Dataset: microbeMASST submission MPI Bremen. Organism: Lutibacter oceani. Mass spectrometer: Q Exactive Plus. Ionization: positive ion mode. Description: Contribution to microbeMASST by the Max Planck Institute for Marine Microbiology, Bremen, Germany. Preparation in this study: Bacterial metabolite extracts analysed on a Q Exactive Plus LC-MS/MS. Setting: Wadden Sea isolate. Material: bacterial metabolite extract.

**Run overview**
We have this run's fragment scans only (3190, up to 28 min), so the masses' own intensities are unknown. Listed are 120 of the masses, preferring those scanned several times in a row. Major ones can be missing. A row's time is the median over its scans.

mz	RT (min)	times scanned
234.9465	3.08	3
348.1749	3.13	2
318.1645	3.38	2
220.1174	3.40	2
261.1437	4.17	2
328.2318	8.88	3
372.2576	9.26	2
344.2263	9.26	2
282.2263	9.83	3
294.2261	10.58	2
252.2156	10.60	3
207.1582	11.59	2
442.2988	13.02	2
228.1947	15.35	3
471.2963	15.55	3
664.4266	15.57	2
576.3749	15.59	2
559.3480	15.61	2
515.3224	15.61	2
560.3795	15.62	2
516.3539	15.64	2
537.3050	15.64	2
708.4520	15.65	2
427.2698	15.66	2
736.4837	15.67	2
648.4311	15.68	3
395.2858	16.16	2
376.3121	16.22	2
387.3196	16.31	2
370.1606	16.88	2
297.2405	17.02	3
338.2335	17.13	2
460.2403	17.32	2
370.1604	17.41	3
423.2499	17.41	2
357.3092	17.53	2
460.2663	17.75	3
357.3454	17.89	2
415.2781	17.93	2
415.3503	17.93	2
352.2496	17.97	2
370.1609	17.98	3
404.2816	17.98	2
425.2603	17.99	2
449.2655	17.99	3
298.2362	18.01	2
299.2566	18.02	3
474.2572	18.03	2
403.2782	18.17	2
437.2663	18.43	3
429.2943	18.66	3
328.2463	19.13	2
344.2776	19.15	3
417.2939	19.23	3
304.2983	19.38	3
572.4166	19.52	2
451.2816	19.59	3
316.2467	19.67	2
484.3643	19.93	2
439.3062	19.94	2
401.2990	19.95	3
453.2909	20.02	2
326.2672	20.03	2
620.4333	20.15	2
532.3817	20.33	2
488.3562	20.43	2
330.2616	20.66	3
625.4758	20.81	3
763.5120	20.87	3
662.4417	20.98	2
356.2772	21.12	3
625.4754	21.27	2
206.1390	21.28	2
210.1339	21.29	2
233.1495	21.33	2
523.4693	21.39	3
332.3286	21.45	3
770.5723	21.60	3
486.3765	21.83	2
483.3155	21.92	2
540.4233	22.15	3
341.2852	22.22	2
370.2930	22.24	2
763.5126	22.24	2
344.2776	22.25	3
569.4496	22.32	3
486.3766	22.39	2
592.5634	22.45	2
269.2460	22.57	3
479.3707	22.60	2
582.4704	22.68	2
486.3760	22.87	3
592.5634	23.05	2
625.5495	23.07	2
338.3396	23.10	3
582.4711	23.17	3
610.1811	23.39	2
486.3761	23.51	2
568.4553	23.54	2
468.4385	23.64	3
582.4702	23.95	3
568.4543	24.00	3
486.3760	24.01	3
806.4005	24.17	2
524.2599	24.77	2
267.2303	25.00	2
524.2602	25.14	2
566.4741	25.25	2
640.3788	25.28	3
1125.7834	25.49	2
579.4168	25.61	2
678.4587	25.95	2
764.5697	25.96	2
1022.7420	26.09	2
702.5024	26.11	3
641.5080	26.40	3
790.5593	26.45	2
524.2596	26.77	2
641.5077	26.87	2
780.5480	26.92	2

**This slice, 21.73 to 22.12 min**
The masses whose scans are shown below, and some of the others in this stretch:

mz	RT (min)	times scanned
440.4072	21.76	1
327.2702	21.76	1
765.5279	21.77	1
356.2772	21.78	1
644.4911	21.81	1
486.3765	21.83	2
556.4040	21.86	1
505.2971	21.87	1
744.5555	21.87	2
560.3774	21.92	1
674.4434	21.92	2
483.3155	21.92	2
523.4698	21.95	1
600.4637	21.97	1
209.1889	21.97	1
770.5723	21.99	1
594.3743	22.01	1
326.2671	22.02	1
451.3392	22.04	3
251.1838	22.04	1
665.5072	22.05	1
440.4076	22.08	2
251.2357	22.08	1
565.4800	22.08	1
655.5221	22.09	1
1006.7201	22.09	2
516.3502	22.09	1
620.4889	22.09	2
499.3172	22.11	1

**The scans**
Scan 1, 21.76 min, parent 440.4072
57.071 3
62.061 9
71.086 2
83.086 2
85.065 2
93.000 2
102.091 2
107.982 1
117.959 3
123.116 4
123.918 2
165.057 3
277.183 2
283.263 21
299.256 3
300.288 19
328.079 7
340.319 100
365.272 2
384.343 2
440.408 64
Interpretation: Likely formula C27H53NO3 ([M+H]+, ion C27H54NO3+).
Chance of each structure for C27H53NO3 [M+H]+:
CCCCCCCCCCCCCCCC(=O)OCCN1C(C)(C)CC(O)CC1(C)C (in silico) 0.20
something else 0.80
Peak assignments:
62.061: C2H8NO+
283.263: C18H35O2+
300.288: C18H38NO2+
340.319: C21H42NO2+
440.408: C27H54NO3+ (precursor)

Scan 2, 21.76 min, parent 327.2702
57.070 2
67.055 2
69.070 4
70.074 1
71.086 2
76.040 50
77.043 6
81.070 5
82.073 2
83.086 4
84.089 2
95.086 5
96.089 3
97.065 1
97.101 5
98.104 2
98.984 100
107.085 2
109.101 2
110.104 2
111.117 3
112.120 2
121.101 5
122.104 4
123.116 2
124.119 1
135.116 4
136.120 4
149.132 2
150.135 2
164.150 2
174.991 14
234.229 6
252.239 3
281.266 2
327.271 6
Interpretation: Ion formula C19H36NO3+; adduct and structure open. What was isolated is the M+1 isotope of that ion.

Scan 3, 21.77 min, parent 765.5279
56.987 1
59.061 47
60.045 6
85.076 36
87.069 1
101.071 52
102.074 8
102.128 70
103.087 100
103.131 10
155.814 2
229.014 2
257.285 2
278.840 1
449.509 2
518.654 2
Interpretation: Fragments with one fitting formula: 103.087 C4H11N2O+, 102.128 C6H16N+, 101.071 C4H9N2O+, 85.076 C4H9N2+, 60.045 C2H6NO+, 59.061 C2H7N2+.

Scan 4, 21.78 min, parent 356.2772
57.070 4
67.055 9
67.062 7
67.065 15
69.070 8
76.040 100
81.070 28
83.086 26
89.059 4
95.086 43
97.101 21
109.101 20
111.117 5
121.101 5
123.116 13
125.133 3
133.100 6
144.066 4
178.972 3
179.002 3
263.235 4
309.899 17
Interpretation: Likely formula C20H37NO4 ([M+H]+, ion C20H38NO4+). Class: Carboxylic acids and derivatives.
Peak assignments:
57.070: C4H9+
67.055: C5H7+
69.070: C5H9+
76.040: C2H6NO2+
81.070: C6H9+
83.086: C6H11+
95.086: C7H11+
97.101: C7H13+
109.101: C8H13+
111.117: C8H15+
121.101: C9H13+
123.116: C9H15+
133.100: C10H13+
144.066: C6H10NO3+

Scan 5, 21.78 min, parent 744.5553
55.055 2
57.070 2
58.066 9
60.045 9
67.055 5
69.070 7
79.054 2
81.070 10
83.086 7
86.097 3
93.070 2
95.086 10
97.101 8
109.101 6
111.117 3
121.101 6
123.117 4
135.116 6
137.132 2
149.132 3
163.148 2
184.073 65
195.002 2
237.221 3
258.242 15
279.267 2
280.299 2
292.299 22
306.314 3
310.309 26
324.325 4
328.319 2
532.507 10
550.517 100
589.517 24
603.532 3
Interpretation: Fragments with one fitting formula: 135.116 C10H15+, 121.101 C9H13+, 109.101 C8H13+, 97.101 C7H13+, 95.086 C7H11+, 83.086 C6H11+, 81.070 C6H9+, 69.070 C5H9+, 60.045 C2H6NO+, 58.066 C3H8N+.

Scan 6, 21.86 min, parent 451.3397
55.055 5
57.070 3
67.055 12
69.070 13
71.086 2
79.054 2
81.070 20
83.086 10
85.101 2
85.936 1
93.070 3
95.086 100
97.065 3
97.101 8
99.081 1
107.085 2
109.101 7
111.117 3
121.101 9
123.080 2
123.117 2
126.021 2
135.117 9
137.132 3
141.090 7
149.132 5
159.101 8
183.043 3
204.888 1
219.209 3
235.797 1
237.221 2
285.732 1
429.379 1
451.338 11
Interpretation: Ion formula C27H47O5+; adduct and structure open.
Peak assignments:
55.055: C4H7+
67.055: C5H7+
69.070: C5H9+
81.070: C6H9+
83.086: C6H11+
95.086: C7H11+
97.101: C7H13+
109.101: C8H13+
121.101: C9H13+
135.117: C10H15+
141.090: C8H13O2+
149.132: C11H17+
159.101: C8H15O3+
451.338: C27H47O5+ (precursor)

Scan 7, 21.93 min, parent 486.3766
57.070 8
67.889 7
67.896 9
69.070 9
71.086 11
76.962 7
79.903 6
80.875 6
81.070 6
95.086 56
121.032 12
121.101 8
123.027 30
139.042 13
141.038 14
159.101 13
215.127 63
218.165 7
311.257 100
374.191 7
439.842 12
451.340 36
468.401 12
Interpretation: Likely formula C27H48O6 ([M+NH4]+, ion C27H52NO6+). Class: Glycerolipids.
Peak assignments:
57.070: C4H9+
69.070: C5H9+
71.086: C5H11+
81.070: C6H9+
95.086: C7H11+
121.101: C9H13+
159.101: C8H15O3+
215.127: C11H19O4+
311.257: C19H35O3+
451.340: C27H47O5+ (H2O + NH3 lost)

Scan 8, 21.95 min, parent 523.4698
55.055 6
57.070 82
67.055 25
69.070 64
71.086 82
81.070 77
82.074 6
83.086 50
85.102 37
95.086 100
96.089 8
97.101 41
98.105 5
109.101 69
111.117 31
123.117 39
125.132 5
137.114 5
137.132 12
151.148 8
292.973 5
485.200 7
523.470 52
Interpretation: Ion formula C33H63O4+; adduct and structure open. Class: Glycerolipids.
Peak assignments:
55.055: C4H7+
57.070: C4H9+
67.055: C5H7+
69.070: C5H9+
71.086: C5H11+
81.070: C6H9+
83.086: C6H11+
85.102: C6H13+
95.086: C7H11+
97.101: C7H13+
109.101: C8H13+
111.117: C8H15+
123.117: C9H15+
125.132: C9H17+
137.132: C10H17+
151.148: C11H19+
523.470: C33H63O4+ (precursor)

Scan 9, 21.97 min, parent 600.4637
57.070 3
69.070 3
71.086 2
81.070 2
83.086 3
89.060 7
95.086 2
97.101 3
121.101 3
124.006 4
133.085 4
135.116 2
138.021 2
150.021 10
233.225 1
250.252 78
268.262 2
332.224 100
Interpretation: Ion formula C34H66NO5S+; adduct and structure open. Class: Fatty Acyls.
Chance of each structure:
Flavocristamide A, CC(C)CCCCCCCCCC=CC(O)C(CS(=O)(=O)O)NC(=O)CC(O)CCCCCCCCCCCC(C)C as [M+H-H2O]+ 0.19
CCCCCCCC=CCCCCCCCC(=O)NC(CS(=O)(=O)O)C(O)C=CCCCCCCCCCCCC as [M+H]+ 0.05
something else 0.76
Peak assignments:
150.021: C4H8NO3S+
250.252: C17H32N+
332.224: C17H34NO3S+

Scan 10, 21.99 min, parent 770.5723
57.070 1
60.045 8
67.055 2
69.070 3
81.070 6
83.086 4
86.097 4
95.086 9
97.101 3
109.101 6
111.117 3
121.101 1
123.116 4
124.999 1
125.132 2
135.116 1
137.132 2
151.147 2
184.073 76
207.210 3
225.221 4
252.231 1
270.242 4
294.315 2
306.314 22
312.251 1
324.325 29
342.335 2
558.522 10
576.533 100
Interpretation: Fragments with one fitting formula: 109.101 C8H13+, 95.086 C7H11+, 81.070 C6H9+, 60.045 C2H6NO+.

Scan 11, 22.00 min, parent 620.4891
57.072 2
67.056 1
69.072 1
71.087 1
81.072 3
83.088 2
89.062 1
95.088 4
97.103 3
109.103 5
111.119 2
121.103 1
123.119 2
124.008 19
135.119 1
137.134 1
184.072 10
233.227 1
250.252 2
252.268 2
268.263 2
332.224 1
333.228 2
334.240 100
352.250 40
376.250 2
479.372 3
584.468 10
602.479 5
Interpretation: Tentatively Sulfobacin A, CC(C)CCCCCCCCCCCC(O)CC(=O)NC(CS(=O)(=O)O)C(O)CCCCCCCCCCCC(C)C or a related isomer (C34H69NO6S, [M+H]+). Class: Fatty Acyls.
Peak assignments:
334.240: C17H36NO3S+
352.250: C17H38NO4S+
584.468: C34H66NO4S+ (2 H2O lost)
602.479: C34H68NO5S+ (H2O lost)

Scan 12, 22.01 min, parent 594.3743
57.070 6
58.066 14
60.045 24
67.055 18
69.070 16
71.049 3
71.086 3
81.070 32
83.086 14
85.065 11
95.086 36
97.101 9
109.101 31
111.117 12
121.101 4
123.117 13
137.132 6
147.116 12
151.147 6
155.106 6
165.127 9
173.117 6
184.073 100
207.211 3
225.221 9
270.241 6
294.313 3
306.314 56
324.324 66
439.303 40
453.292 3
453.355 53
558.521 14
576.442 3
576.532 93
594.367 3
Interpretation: Tentative composition C29H57NO9P+. Class: Glycerophospholipids.
Peak assignments:
57.070: C4H9+
58.066: C3H8N+
60.045: C2H6NO+
67.055: C5H7+
69.070: C5H9+
81.070: C6H9+
83.086: C6H11+
85.065: C5H9O+
95.086: C7H11+
97.101: C7H13+
109.101: C8H13+
111.117: C8H15+
123.117: C9H15+
137.132: C10H17+
147.116: C11H15+
151.147: C11H19+
155.106: C9H15O2+
165.127: C11H17O+
173.117: C9H17O3+
184.073: C5H15NO4P+
225.221: C15H29O+
306.314: C21H40N+
324.324: C21H42NO+
439.303: C25H43O6+
453.355: C27H49O5+

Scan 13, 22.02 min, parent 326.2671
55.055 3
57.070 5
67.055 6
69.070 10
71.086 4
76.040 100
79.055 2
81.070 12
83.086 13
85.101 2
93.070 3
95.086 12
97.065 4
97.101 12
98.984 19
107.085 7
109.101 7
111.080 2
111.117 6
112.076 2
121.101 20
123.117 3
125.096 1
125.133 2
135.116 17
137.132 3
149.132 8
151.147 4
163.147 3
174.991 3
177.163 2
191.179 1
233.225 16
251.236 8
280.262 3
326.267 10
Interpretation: Likely the lipid FA 17:1 amide of glycine (C19H35NO3, [M+H]+).
Peak assignments:
57.070: C4H9+
67.055: C5H7+
69.070: C5H9+
71.086: C5H11+
76.040: C2H6NO2+
81.070: C6H9+
83.086: C6H11+
95.086: C7H11+
97.065: C6H9O+
97.101: C7H13+
107.085: C8H11+
109.101: C8H13+
111.117: C8H15+
121.101: C9H13+
135.116: C10H15+
149.132: C11H17+
151.147: C11H19+
233.225: C17H29+ (C2H7NO3 lost)
251.236: C17H31O+ (C2H5NO2 lost)
326.267: C19H36NO3+ (precursor)

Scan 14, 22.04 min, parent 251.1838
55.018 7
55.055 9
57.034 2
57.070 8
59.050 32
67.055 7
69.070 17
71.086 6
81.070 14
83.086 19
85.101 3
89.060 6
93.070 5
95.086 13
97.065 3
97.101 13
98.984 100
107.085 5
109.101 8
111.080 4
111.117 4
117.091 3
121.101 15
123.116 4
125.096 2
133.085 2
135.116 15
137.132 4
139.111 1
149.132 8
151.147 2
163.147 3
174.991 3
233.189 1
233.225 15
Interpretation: Likely formula C12H26O5 ([M+H]+, ion C12H27O5+).
Peak assignments:
55.018: C3H3O+
55.055: C4H7+
57.070: C4H9+
59.050: C3H7O+
67.055: C5H7+
69.070: C5H9+
71.086: C5H11+
81.070: C6H9+
83.086: C6H11+
89.060: C4H9O2+
93.070: C7H9+
95.086: C7H11+
97.101: C7H13+
107.085: C8H11+
109.101: C8H13+
111.117: C8H15+
121.101: C9H13+
135.116: C10H15+
137.132: C10H17+
149.132: C11H17+

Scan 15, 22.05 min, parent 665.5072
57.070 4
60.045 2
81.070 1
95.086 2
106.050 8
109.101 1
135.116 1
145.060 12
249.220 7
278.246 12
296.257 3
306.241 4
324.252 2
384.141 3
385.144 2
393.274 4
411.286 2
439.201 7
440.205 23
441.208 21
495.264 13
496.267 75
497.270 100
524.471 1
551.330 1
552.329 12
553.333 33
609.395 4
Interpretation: Fragments with one fitting formula: 145.060 C5H9N2O3+, 106.050 C3H8NO3+.

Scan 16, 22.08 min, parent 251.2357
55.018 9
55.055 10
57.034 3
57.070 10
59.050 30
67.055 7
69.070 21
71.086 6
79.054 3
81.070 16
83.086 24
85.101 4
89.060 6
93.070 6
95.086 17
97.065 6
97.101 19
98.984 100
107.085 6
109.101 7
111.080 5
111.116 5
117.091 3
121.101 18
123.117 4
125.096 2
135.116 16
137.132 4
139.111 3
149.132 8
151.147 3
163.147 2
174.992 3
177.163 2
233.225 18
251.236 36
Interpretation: Ion formula C17H31O+; adduct and structure open. May be an in-source fragment.
Peak assignments:
55.018: C3H3O+
55.055: C4H7+
57.070: C4H9+
59.050: C3H7O+
67.055: C5H7+
69.070: C5H9+
71.086: C5H11+
81.070: C6H9+
83.086: C6H11+
93.070: C7H9+
95.086: C7H11+
97.065: C6H9O+
97.101: C7H13+
107.085: C8H11+
109.101: C8H13+
111.080: C7H11O+
111.116: C8H15+
121.101: C9H13+
123.117: C9H15+
135.116: C10H15+
137.132: C10H17+
149.132: C11H17+
233.225: C17H29+ (H2O lost)
251.236: C17H31O+ (precursor)

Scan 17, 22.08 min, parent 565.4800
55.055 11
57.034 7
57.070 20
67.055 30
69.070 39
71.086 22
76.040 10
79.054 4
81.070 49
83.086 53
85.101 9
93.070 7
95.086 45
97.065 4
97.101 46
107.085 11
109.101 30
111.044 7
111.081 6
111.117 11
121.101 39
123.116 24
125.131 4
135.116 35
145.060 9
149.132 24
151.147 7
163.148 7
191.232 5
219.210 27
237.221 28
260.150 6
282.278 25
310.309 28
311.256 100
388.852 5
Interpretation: Ion formula C35H65O5+; adduct and structure open. Class: Glycerolipids.
Peak assignments:
55.055: C4H7+
57.034: C3H5O+
57.070: C4H9+
67.055: C5H7+
69.070: C5H9+
71.086: C5H11+
79.054: C6H7+
81.070: C6H9+
83.086: C6H11+
85.101: C6H13+
93.070: C7H9+
95.086: C7H11+
97.065: C6H9O+
97.101: C7H13+
107.085: C8H11+
109.101: C8H13+
111.044: C6H7O2+
111.081: C7H11O+
111.117: C8H15+
121.101: C9H13+
123.116: C9H15+
125.131: C9H17+
135.116: C10H15+
149.132: C11H17+
151.147: C11H19+
163.148: C12H19+
219.210: C16H27+
237.221: C16H29O+

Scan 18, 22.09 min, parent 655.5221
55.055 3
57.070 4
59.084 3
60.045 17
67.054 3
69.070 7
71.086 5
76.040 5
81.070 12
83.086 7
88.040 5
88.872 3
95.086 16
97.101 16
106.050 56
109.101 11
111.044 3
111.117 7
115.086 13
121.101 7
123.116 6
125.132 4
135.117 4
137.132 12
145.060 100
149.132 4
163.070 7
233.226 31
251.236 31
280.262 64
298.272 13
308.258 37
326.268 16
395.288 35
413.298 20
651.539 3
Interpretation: Likely formula C37H70N2O7 ([M+H]+, ion C37H71N2O7+).
Peak assignments:
57.070: C4H9+
60.045: C2H6NO+
69.070: C5H9+
71.086: C5H11+
76.040: C2H6NO2+
81.070: C6H9+
83.086: C6H11+
88.040: C3H6NO2+
95.086: C7H11+
97.101: C7H13+
106.050: C3H8NO3+
109.101: C8H13+
111.117: C8H15+
115.086: C5H11N2O+
121.101: C9H13+
123.116: C9H15+
125.132: C9H17+
137.132: C10H17+
145.060: C5H9N2O3+
163.070: C5H11N2O4+
233.226: C17H29+
251.236: C17H31O+
280.262: C18H34NO+
298.272: C18H36NO2+
308.258: C19H34NO2+
326.268: C19H36NO3+

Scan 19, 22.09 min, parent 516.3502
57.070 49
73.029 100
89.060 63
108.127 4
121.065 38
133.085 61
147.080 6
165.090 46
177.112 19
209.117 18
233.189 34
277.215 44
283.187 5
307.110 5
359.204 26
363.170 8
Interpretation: Likely formula C27H46O8 ([M+NH4]+, ion C27H50NO8+).
Chance of each structure for C27H46O8 [M+NH4]+:
CC(C)(C)CC(C)(C)c1ccc(OCCOCCOCCOCCOCCOCCOC=O)cc1 (in silico) 0.16
something else 0.84
Peak assignments:
57.070: C4H9+
73.029: C3H5O2+
121.065: C8H9O+
147.080: C10H11O+
165.090: C10H13O2+
209.117: C12H17O3+
233.189: C16H25O+
277.215: C18H29O2+
359.204: C18H31O7+

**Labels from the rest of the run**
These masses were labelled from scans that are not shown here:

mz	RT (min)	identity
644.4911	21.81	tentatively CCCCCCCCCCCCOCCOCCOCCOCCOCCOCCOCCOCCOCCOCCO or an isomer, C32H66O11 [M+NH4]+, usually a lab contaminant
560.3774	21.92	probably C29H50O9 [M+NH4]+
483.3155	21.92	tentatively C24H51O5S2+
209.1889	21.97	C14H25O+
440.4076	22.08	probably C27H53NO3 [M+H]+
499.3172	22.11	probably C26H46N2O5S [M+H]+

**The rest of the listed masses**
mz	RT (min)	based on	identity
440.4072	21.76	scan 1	probably C27H53NO3 [M+H]+
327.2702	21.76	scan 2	perhaps an isotope peak of C19H36NO3+
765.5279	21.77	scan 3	not assigned
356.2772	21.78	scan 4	probably C20H37NO4 [M+H]+
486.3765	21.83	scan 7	probably C27H48O6 [M+NH4]+
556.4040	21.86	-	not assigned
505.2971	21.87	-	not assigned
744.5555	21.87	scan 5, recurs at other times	not assigned (perhaps background, or a peak's tail)
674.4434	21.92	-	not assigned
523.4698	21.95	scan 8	C33H63O4+
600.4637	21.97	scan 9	C34H66NO5S+, in a PEG-type series, so probably a contaminant
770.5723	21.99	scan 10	not assigned
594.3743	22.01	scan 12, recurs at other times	tentatively C29H57NO9P+ (perhaps background, or a peak's tail)
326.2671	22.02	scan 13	likely FA 17:1 amide of glycine, C19H35NO3 [M+H]+
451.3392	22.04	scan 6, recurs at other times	C27H47O5+ (perhaps background, or a peak's tail)
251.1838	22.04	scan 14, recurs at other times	probably C12H26O5 [M+H]+ (perhaps background, or a peak's tail)
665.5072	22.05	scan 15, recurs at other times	not assigned (perhaps background, or a peak's tail)
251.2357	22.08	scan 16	C17H31O+
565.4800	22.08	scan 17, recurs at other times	C35H65O5+ (perhaps background, or a peak's tail)
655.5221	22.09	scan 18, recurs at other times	probably C37H70N2O7 [M+H]+ (perhaps background, or a peak's tail)
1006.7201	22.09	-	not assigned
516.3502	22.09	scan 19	probably C27H46O8 [M+NH4]+
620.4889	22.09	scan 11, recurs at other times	tentatively Sulfobacin A or an isomer, C34H69NO6S [M+H]+ (perhaps background, or a peak's tail)